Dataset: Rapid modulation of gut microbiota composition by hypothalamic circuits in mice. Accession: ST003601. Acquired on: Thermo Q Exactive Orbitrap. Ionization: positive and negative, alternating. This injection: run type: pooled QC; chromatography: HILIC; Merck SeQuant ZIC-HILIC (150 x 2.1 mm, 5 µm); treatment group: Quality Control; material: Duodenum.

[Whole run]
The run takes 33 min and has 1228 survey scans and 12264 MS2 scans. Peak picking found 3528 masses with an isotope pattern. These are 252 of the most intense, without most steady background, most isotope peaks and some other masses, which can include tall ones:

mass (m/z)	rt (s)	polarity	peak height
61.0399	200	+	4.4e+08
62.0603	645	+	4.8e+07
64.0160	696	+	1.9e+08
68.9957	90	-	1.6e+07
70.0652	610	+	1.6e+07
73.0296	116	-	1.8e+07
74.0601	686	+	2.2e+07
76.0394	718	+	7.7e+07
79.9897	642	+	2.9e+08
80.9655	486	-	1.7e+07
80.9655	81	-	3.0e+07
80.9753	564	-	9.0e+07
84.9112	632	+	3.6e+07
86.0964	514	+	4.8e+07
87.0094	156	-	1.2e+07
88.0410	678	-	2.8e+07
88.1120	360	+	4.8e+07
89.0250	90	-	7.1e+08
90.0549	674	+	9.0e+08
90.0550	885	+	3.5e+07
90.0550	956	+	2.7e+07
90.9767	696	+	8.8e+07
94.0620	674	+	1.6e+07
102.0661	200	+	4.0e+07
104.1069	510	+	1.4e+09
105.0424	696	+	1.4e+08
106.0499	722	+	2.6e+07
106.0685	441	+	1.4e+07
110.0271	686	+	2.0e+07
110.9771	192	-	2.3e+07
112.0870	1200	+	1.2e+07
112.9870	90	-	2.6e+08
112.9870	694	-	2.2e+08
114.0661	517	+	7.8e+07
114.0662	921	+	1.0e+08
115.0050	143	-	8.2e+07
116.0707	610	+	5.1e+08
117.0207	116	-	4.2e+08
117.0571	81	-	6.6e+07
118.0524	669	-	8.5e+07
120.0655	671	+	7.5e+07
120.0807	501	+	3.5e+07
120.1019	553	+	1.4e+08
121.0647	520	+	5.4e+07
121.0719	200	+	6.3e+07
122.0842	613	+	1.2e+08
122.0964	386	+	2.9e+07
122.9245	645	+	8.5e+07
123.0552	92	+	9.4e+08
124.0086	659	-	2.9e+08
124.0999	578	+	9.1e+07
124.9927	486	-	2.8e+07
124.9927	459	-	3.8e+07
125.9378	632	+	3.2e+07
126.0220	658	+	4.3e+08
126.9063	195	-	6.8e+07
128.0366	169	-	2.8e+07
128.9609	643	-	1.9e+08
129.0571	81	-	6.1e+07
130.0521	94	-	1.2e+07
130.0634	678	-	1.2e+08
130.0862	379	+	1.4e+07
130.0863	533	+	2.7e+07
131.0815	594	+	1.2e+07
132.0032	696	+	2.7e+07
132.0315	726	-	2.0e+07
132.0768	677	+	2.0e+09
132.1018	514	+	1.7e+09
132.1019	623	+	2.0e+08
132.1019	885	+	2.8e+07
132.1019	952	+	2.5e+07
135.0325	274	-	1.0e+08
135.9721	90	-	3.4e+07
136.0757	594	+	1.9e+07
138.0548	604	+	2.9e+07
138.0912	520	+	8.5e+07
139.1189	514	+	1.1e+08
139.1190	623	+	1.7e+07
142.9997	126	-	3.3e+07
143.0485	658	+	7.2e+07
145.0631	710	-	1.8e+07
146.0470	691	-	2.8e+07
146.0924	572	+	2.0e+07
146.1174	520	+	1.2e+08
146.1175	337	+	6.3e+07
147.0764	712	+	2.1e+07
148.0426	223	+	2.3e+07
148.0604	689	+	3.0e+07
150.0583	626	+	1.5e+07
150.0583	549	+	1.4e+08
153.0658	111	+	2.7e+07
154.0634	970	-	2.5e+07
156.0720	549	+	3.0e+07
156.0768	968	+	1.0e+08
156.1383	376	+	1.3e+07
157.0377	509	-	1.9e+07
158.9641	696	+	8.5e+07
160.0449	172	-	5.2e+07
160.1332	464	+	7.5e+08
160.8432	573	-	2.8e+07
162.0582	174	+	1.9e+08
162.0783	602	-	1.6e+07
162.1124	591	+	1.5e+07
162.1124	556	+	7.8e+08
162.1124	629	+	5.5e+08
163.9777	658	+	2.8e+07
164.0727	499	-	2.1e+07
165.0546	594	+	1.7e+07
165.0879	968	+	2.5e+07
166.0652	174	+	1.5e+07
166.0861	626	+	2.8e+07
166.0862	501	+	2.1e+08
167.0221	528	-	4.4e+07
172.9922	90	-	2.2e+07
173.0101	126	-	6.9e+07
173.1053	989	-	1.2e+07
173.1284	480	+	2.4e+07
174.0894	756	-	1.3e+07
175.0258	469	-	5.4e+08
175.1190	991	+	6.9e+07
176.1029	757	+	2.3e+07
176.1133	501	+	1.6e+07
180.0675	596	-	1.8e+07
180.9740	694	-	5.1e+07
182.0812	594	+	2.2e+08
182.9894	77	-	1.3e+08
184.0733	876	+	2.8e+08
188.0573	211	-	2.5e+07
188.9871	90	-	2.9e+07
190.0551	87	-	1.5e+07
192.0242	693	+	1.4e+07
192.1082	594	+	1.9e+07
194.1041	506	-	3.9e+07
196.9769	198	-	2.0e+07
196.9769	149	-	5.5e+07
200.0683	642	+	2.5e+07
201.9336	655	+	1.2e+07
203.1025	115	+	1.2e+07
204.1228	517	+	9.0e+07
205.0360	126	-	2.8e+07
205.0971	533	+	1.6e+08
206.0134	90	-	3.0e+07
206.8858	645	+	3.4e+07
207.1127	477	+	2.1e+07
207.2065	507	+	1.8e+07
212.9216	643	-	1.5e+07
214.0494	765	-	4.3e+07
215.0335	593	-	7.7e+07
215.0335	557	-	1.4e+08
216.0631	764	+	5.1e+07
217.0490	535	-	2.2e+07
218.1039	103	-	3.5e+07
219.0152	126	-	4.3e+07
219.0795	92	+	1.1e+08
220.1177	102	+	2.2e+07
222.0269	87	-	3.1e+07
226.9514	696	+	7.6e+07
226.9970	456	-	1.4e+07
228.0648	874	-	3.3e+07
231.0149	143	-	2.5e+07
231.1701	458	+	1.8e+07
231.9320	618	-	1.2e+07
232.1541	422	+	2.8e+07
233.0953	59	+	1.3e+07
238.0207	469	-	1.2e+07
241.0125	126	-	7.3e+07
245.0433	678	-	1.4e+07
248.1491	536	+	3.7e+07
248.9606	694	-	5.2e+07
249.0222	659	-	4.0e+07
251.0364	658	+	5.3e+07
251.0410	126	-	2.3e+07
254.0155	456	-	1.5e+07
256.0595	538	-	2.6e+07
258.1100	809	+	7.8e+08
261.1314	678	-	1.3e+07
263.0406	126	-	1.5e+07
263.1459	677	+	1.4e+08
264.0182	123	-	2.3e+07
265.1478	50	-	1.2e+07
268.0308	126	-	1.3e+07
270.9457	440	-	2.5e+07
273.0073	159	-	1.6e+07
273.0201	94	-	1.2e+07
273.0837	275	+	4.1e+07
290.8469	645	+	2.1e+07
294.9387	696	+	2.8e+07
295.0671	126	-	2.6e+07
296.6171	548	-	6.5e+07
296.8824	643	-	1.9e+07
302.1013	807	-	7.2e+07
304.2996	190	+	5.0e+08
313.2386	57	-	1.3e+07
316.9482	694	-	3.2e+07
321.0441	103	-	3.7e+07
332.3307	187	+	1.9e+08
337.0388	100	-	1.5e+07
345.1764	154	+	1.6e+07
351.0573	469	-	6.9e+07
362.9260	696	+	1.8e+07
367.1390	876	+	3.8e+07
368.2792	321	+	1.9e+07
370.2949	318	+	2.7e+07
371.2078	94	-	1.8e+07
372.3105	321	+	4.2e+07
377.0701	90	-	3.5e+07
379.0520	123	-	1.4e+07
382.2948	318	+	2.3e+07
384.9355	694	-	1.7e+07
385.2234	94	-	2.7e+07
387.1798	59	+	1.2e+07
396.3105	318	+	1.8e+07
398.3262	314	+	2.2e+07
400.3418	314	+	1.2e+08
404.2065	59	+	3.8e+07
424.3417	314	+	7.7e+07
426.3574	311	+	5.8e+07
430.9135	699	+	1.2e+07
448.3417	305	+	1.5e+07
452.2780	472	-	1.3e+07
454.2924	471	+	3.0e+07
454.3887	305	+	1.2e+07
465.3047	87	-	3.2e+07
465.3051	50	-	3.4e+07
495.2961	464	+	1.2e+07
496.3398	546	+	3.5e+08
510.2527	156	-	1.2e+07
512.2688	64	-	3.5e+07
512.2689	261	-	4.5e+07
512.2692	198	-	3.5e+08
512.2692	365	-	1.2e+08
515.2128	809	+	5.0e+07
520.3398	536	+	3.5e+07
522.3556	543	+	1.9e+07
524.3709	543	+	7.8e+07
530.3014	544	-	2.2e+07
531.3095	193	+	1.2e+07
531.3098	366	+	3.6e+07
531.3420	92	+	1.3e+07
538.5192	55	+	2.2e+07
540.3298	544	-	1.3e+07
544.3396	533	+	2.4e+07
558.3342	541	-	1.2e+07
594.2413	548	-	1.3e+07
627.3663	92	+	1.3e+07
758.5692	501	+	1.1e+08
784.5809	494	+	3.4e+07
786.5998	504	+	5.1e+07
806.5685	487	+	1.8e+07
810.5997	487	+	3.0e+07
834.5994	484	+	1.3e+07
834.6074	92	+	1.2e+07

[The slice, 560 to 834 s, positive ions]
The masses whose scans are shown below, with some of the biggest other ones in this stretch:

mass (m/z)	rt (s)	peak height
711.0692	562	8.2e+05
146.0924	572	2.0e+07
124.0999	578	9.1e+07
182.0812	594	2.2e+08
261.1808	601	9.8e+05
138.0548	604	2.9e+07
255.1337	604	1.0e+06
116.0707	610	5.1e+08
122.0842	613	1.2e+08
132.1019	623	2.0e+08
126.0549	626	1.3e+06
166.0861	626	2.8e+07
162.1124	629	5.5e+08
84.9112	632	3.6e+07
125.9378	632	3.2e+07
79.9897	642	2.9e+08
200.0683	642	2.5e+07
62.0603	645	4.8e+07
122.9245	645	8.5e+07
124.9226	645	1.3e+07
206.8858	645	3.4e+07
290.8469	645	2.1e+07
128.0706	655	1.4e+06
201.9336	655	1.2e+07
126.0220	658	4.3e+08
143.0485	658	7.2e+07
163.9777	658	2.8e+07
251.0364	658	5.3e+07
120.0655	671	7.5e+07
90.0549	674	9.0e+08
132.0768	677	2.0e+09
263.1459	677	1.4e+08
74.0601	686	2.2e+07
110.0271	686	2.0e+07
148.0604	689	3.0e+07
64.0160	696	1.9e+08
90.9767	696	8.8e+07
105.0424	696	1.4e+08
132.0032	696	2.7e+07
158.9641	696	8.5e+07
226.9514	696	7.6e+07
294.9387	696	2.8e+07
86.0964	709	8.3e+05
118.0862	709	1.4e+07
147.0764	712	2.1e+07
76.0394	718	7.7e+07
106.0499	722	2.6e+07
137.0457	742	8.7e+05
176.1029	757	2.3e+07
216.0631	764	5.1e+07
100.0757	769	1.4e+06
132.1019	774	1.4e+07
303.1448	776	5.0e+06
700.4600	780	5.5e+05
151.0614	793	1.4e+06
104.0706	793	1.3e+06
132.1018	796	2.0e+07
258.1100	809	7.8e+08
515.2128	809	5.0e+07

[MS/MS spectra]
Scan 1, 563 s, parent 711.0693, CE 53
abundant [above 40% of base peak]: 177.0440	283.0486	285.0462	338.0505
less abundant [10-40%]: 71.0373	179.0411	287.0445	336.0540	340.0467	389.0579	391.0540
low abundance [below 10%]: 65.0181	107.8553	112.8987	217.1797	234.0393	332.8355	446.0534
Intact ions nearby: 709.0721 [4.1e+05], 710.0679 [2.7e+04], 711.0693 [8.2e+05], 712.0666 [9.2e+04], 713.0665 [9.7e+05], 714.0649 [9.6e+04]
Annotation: Unknown.

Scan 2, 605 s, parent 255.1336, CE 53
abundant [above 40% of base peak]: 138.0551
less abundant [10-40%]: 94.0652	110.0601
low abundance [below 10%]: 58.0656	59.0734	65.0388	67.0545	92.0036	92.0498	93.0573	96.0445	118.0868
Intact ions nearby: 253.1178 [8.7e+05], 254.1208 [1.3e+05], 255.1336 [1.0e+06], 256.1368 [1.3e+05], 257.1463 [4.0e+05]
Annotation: Ranked ion formulas (unconfirmed): C12H19N2O4+ 0.89. If C12H19N2O4+: assigned ions: 138.0551 C7H8NO2+, 118.0868 C5H12NO2+, 110.0601 C6H8NO+, 96.0445 C5H6NO+, 94.0652 C6H8N+, 65.0388 C5H5+.

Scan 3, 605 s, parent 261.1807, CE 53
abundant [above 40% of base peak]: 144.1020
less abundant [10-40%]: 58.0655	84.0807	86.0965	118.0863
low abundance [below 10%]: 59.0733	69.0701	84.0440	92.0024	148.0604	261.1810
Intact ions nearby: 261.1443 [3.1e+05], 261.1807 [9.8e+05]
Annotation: Best ion formula, uncertain: C12H25N2O4+. Confidence 0.52.
Peak formulas, by exact mass: 58.0655 C3H8N+; 84.0807 C5H10N+ (C7H15NO4 lost); 86.0965 C5H12N+ (C7H13NO4 lost); 118.0863 C5H12NO2+ (C7H13NO2 lost); 144.1020 C7H14NO2+ (C5H11NO2 lost); 261.1810 C12H25N2O4+ (precursor)

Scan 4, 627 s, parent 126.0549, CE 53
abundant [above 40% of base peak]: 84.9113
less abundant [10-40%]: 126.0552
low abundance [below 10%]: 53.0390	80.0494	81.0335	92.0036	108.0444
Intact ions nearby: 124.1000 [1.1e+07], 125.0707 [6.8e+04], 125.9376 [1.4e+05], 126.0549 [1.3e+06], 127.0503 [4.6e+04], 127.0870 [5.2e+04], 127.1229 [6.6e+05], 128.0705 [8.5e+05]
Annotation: Composition C6H8NO2+; not identified further. Some main peaks are unassigned, so the spectrum may be mixed.

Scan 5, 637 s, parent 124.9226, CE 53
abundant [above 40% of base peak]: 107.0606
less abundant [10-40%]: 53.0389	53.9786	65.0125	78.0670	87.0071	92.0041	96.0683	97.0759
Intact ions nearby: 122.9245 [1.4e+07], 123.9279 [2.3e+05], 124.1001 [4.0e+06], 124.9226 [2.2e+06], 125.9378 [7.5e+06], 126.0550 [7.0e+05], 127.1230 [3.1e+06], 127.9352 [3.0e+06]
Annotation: Unknown.

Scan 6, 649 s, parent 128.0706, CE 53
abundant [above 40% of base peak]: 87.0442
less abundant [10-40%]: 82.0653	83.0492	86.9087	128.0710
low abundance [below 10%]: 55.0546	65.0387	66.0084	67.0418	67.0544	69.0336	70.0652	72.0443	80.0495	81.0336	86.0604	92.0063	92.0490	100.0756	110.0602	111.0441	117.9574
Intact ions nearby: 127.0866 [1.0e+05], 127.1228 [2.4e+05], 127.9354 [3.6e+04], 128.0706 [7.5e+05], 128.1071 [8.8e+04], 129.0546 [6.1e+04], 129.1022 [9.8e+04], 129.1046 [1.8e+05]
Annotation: Composition C6H10NO2+; not identified further. Confidence 1.00.
Peak formulas, by exact mass: 55.0546 C4H7+ (C2H3NO2 lost); 65.0387 C5H5+ (CH5NO2 lost); 69.0336 C4H5O+ (C2H5NO lost); 70.0652 C4H8N+ (C2H2O2 lost); 80.0495 C5H6N+ (CH4O2 lost); 82.0653 C5H8N+ (CH2O2 lost); 83.0492 C5H7O+ (CH3NO lost); 87.0442 C4H7O2+ (C2H3N lost); 110.0602 C6H8NO+ (H2O lost); 111.0441 C6H7O2+ (NH3 lost); 128.0710 C6H10NO2+ (precursor)

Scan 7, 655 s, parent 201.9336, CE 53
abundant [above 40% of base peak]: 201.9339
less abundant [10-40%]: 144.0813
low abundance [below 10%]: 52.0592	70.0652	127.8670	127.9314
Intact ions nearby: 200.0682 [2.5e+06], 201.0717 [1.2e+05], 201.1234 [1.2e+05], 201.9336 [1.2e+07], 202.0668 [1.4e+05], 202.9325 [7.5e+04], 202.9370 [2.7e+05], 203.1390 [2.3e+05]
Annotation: Unknown.

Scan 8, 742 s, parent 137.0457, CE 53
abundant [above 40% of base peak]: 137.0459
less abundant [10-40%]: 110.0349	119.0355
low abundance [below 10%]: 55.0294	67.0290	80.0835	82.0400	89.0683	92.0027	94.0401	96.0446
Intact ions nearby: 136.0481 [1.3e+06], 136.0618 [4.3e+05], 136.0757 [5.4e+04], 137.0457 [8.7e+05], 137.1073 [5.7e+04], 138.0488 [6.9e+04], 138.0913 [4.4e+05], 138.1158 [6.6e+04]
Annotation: Likely Hypoxanthine, Oc1ncnc2nc[nH]c12 (C5H4N4O, [M+H]+). Confidence 0.78.
Candidates for C5H4N4O [M+H]+, with the chance of each: Hypoxanthine, Oc1ncnc2nc[nH]c12, p=78%; Allopurinol, Oc1ncnc2n[nH]cc12, p=5%; something else, p=17%
Peak formulas, by exact mass: 55.0294 C2H3N2+ (C3H2N2O lost); 67.0290 C3H3N2+ (C2H2N2O lost); 82.0400 C3H4N3+ (C2HNO lost); 94.0401 C4H4N3+ (HNCO lost); 110.0349 C4H4N3O+ (HCN lost); 119.0355 C5H3N4+ (H2O lost); 137.0459 C5H5N4O+ (precursor)

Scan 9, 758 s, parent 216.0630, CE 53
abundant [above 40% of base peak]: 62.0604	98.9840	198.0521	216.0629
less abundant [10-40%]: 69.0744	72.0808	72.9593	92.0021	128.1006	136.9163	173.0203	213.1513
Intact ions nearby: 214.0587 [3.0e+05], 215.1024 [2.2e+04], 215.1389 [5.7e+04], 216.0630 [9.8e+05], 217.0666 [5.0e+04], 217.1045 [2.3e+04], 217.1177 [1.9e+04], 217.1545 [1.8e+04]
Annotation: Likely glycerol-3-phosphoethanolamine, NCCOP(=O)(O)OCC(O)CO (C5H14NO6P, [M+H]+). Confidence 0.83. Likely class: Glycerophospholipids.
Candidates for C5H14NO6P [M+H]+, with the chance of each: glycerol-3-phosphoethanolamine, NCCOP(=O)(O)OCC(O)CO, p=83%; something else, p=17%
Peak formulas, by exact mass: 62.0604 C2H8NO+ (C3H7O5P lost); 72.0808 C4H10N+ (CH5O6P lost); 98.9840 H4O4P+ (C5H11NO2 lost); 173.0203 C3H10O6P+ (C2H5N lost); 198.0521 C5H13NO5P+ (H2O lost); 216.0629 C5H15NO6P+ (precursor)

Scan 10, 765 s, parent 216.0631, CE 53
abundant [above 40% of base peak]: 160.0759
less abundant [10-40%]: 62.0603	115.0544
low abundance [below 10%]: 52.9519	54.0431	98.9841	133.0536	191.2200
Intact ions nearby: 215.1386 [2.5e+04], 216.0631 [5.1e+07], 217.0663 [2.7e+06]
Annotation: Composition C5H15NO6P+; not identified further. A better scan would help confirm this. Some main peaks are unassigned, so the spectrum may be mixed.

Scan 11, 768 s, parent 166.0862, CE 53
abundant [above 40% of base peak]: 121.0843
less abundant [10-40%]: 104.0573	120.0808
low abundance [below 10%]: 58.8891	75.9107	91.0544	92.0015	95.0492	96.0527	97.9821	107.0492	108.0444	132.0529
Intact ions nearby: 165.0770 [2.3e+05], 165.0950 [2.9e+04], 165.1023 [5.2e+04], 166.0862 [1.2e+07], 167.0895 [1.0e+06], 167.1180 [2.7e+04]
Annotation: Composition C9H12NO2+; not identified further. Some main peaks are unassigned, so the spectrum may be mixed.

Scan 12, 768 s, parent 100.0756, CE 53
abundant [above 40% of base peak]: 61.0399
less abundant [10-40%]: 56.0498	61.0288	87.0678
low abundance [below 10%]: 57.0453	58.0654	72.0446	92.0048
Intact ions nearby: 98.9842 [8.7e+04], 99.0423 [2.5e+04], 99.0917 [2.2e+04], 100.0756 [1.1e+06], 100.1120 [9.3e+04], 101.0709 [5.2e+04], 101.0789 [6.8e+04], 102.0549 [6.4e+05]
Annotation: Composition C5H10NO+; not identified further. Some main peaks are unassigned, so the spectrum may be mixed.

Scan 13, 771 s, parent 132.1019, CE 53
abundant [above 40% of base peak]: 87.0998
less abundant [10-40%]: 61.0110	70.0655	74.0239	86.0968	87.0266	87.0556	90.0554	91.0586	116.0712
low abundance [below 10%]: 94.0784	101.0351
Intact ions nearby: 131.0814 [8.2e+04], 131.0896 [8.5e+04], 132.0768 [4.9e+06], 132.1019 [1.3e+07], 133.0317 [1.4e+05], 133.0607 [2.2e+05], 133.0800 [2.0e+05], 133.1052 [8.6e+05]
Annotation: C6H14NO2+; most likely C6H13NO2 as [M+H]+. No structure assigned. Some main peaks are unassigned, so the spectrum may be mixed.

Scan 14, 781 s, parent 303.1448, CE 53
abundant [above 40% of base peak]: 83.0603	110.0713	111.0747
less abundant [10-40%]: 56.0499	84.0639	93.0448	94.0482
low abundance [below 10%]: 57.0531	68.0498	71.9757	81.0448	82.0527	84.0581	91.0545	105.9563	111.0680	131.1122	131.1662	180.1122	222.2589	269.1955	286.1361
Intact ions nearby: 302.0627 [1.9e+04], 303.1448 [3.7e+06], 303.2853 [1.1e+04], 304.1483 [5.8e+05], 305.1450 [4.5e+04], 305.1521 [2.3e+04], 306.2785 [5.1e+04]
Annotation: C15H19N4O3+; most likely C15H18N4O3 as [M+H]+. No structure assigned. Confidence 0.98. Likely class: Carboxylic acids and derivatives.
Candidates for C15H18N4O3 [M+H]+, with the chance of each: Histidinyl-Phenylalanine, NC(Cc1cnc[nH]1)C(=O)NC(Cc1ccccc1)C(=O)O, p=15%; something else, p=85%
Peak formulas, by exact mass: 56.0499 C3H6N+; 81.0448 C4H5N2+; 83.0603 C4H7N2+; 93.0448 C5H5N2+; 110.0713 C5H8N3+ (C10H11NO3 lost)

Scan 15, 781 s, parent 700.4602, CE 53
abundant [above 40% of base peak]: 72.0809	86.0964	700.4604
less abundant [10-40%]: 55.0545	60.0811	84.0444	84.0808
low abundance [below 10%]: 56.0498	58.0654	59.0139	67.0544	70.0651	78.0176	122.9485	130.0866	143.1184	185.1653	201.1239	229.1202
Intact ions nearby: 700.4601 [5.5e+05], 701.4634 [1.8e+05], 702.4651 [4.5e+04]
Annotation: Fragments with one fitting formula: 143.1184 C7H15N2O+, 130.0866 C6H12NO2+, 86.0964 C5H12N+, 84.0808 C5H10N+, 84.0444 C4H6NO+, 72.0809 C4H10N+, 70.0651 C4H8N+, 67.0544 C5H7+, 60.0811 C3H10N+, 58.0654 C3H8N+, 56.0498 C3H6N+, 55.0545 C4H7+. Often a marker: 86.0964 (leucine or isoleucine immonium), 84.0808 (lysine or pipecolate immonium), 84.0444 (glutamate or glutamine fragment); isomers are possible.

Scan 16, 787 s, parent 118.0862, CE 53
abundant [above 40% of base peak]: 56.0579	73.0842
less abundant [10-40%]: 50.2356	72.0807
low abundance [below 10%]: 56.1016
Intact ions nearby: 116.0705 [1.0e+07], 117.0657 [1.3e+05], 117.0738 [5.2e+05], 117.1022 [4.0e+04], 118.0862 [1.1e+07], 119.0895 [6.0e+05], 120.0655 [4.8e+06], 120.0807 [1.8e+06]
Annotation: Composition C5H12NO2+; not identified further. Some main peaks are unassigned, so the spectrum may be mixed.

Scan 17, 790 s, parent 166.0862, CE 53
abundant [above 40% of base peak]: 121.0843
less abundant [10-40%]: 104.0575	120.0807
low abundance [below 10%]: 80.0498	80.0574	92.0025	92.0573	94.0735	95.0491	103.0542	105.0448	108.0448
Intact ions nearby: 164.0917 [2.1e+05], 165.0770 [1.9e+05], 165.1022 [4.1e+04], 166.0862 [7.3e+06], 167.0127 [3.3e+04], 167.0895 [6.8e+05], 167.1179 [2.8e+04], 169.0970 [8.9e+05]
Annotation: Composition C9H12NO2+; not identified further. Some main peaks are unassigned, so the spectrum may be mixed.

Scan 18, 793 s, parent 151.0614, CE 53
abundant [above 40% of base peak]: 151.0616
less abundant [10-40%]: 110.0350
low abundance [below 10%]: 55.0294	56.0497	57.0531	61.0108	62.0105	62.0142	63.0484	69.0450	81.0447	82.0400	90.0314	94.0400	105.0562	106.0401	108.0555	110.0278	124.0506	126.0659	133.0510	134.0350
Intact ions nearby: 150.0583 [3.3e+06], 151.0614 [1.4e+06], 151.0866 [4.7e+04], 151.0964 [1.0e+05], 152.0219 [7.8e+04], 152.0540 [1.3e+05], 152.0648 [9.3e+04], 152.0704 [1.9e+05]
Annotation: Composition C5H12NO2S+; not identified further. The selected precursor is its M+1 isotope peak.

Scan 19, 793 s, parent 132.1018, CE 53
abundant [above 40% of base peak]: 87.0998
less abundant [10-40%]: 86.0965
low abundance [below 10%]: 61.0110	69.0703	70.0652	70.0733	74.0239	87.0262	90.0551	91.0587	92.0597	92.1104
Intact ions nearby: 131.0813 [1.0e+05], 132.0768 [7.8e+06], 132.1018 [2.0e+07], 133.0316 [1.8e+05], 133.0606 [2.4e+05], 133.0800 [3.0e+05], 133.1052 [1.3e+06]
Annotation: C6H14NO2+; most likely C6H13NO2 as [M+H]+. No structure assigned. Some main peaks are unassigned, so the spectrum may be mixed.

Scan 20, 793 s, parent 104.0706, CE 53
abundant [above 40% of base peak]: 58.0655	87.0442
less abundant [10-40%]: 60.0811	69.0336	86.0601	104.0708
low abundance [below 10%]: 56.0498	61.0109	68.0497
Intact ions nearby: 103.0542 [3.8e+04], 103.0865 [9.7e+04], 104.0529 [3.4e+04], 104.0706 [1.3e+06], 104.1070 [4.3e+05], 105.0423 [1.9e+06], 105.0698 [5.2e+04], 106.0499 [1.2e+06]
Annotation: Level 2: gamma-Aminobutyric acid | C4H9NO2 | [M+H]+ | NCCCC(=O)O Alternative with the same formula: 3-aminoisobutanoic acid (CC(CN)C(=O)O).
Peak formulas, by exact mass: 60.0811 C3H10N+ (CO2 lost); 68.0497 C4H6N+ (2 H2O lost); 69.0336 C4H5O+ (H2O + NH3 lost); 86.0601 C4H8NO+ (H2O lost); 87.0442 C4H7O2+ (NH3 lost); 104.0708 C4H10NO2+ (precursor)

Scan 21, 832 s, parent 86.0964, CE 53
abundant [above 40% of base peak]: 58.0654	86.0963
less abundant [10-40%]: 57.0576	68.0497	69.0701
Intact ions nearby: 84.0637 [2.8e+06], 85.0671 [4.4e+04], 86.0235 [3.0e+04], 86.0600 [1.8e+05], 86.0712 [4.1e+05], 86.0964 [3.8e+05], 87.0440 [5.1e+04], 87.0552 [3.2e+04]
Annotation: Composition C5H12N+; not identified further. Confidence 1.00.
Peak formulas, by exact mass: 58.0654 C3H8N+ (C2H4 lost); 69.0701 C5H9+ (NH3 lost); 86.0963 C5H12N+ (precursor)

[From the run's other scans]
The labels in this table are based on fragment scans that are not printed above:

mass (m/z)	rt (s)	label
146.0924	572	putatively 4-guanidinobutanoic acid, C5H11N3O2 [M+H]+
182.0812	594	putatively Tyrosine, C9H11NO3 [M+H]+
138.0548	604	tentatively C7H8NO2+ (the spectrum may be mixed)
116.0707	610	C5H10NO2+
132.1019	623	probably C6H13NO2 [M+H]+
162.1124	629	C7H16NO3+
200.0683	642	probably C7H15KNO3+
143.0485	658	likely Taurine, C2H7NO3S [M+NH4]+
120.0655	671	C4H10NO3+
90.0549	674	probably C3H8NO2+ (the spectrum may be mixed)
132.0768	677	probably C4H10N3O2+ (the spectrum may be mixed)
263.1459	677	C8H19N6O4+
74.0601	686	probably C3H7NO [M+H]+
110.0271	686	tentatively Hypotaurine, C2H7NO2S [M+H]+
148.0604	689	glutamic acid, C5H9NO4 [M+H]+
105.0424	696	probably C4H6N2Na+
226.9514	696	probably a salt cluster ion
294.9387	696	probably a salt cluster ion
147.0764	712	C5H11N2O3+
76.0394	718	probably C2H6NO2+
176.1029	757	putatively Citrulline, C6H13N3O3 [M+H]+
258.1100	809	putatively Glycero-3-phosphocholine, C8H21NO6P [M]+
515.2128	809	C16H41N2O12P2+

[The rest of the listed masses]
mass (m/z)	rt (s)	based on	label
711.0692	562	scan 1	no label
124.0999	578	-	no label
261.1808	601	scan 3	tentatively C12H25N2O4+
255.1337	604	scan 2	no label
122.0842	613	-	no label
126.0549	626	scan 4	probably C6H8NO2+ (the spectrum may be mixed)
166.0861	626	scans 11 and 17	probably C9H12NO2+ (the spectrum may be mixed)
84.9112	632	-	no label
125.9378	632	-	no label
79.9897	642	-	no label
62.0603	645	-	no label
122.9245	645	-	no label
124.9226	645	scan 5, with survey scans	probably an isotope peak of 122.9245
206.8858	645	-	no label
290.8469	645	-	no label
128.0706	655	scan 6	C6H10NO2+
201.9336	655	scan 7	no label
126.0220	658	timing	probably [M+H]+ of the molecule that gives 143.0485 (likely Taurine)
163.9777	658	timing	probably [M+K]+ of the molecule that gives 143.0485 (likely Taurine)
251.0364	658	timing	probably [2M+H]+ of the molecule that gives 143.0485 (likely Taurine)
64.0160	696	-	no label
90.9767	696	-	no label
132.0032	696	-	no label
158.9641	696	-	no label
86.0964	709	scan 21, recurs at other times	C5H12N+ (perhaps background, or a peak's tail)
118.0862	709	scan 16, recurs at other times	probably C5H12NO2+ (the spectrum may be mixed) (perhaps background, or a peak's tail)
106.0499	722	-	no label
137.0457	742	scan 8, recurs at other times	likely Hypoxanthine, C5H4N4O [M+H]+ (perhaps background, or a peak's tail)
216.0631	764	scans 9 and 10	likely glycerol-3-phosphoethanolamine, C5H14NO6P [M+H]+
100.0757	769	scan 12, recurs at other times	probably C5H10NO+ (the spectrum may be mixed) (perhaps background, or a peak's tail)
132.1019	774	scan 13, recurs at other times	probably C6H13NO2 [M+H]+ (the spectrum may be mixed) (perhaps background, or a peak's tail)
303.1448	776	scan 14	probably C15H18N4O3 [M+H]+
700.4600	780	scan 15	no label
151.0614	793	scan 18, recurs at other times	perhaps an isotope peak of C5H12NO2S+ (perhaps background, or a peak's tail)
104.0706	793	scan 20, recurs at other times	putatively gamma-Aminobutyric acid or an isomer, C4H9NO2 [M+H]+ (perhaps background, or a peak's tail)
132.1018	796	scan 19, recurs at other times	probably C6H13NO2 [M+H]+ (the spectrum may be mixed) (perhaps background, or a peak's tail)

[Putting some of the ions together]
- At 658 s, 4 masses probably come from one molecule, likely Taurine (C2H7NO3S): 143.0485 [M+NH4]+, 126.0220 [M+H]+, 163.9777 [M+K]+ and 251.0364 [2M+H]+.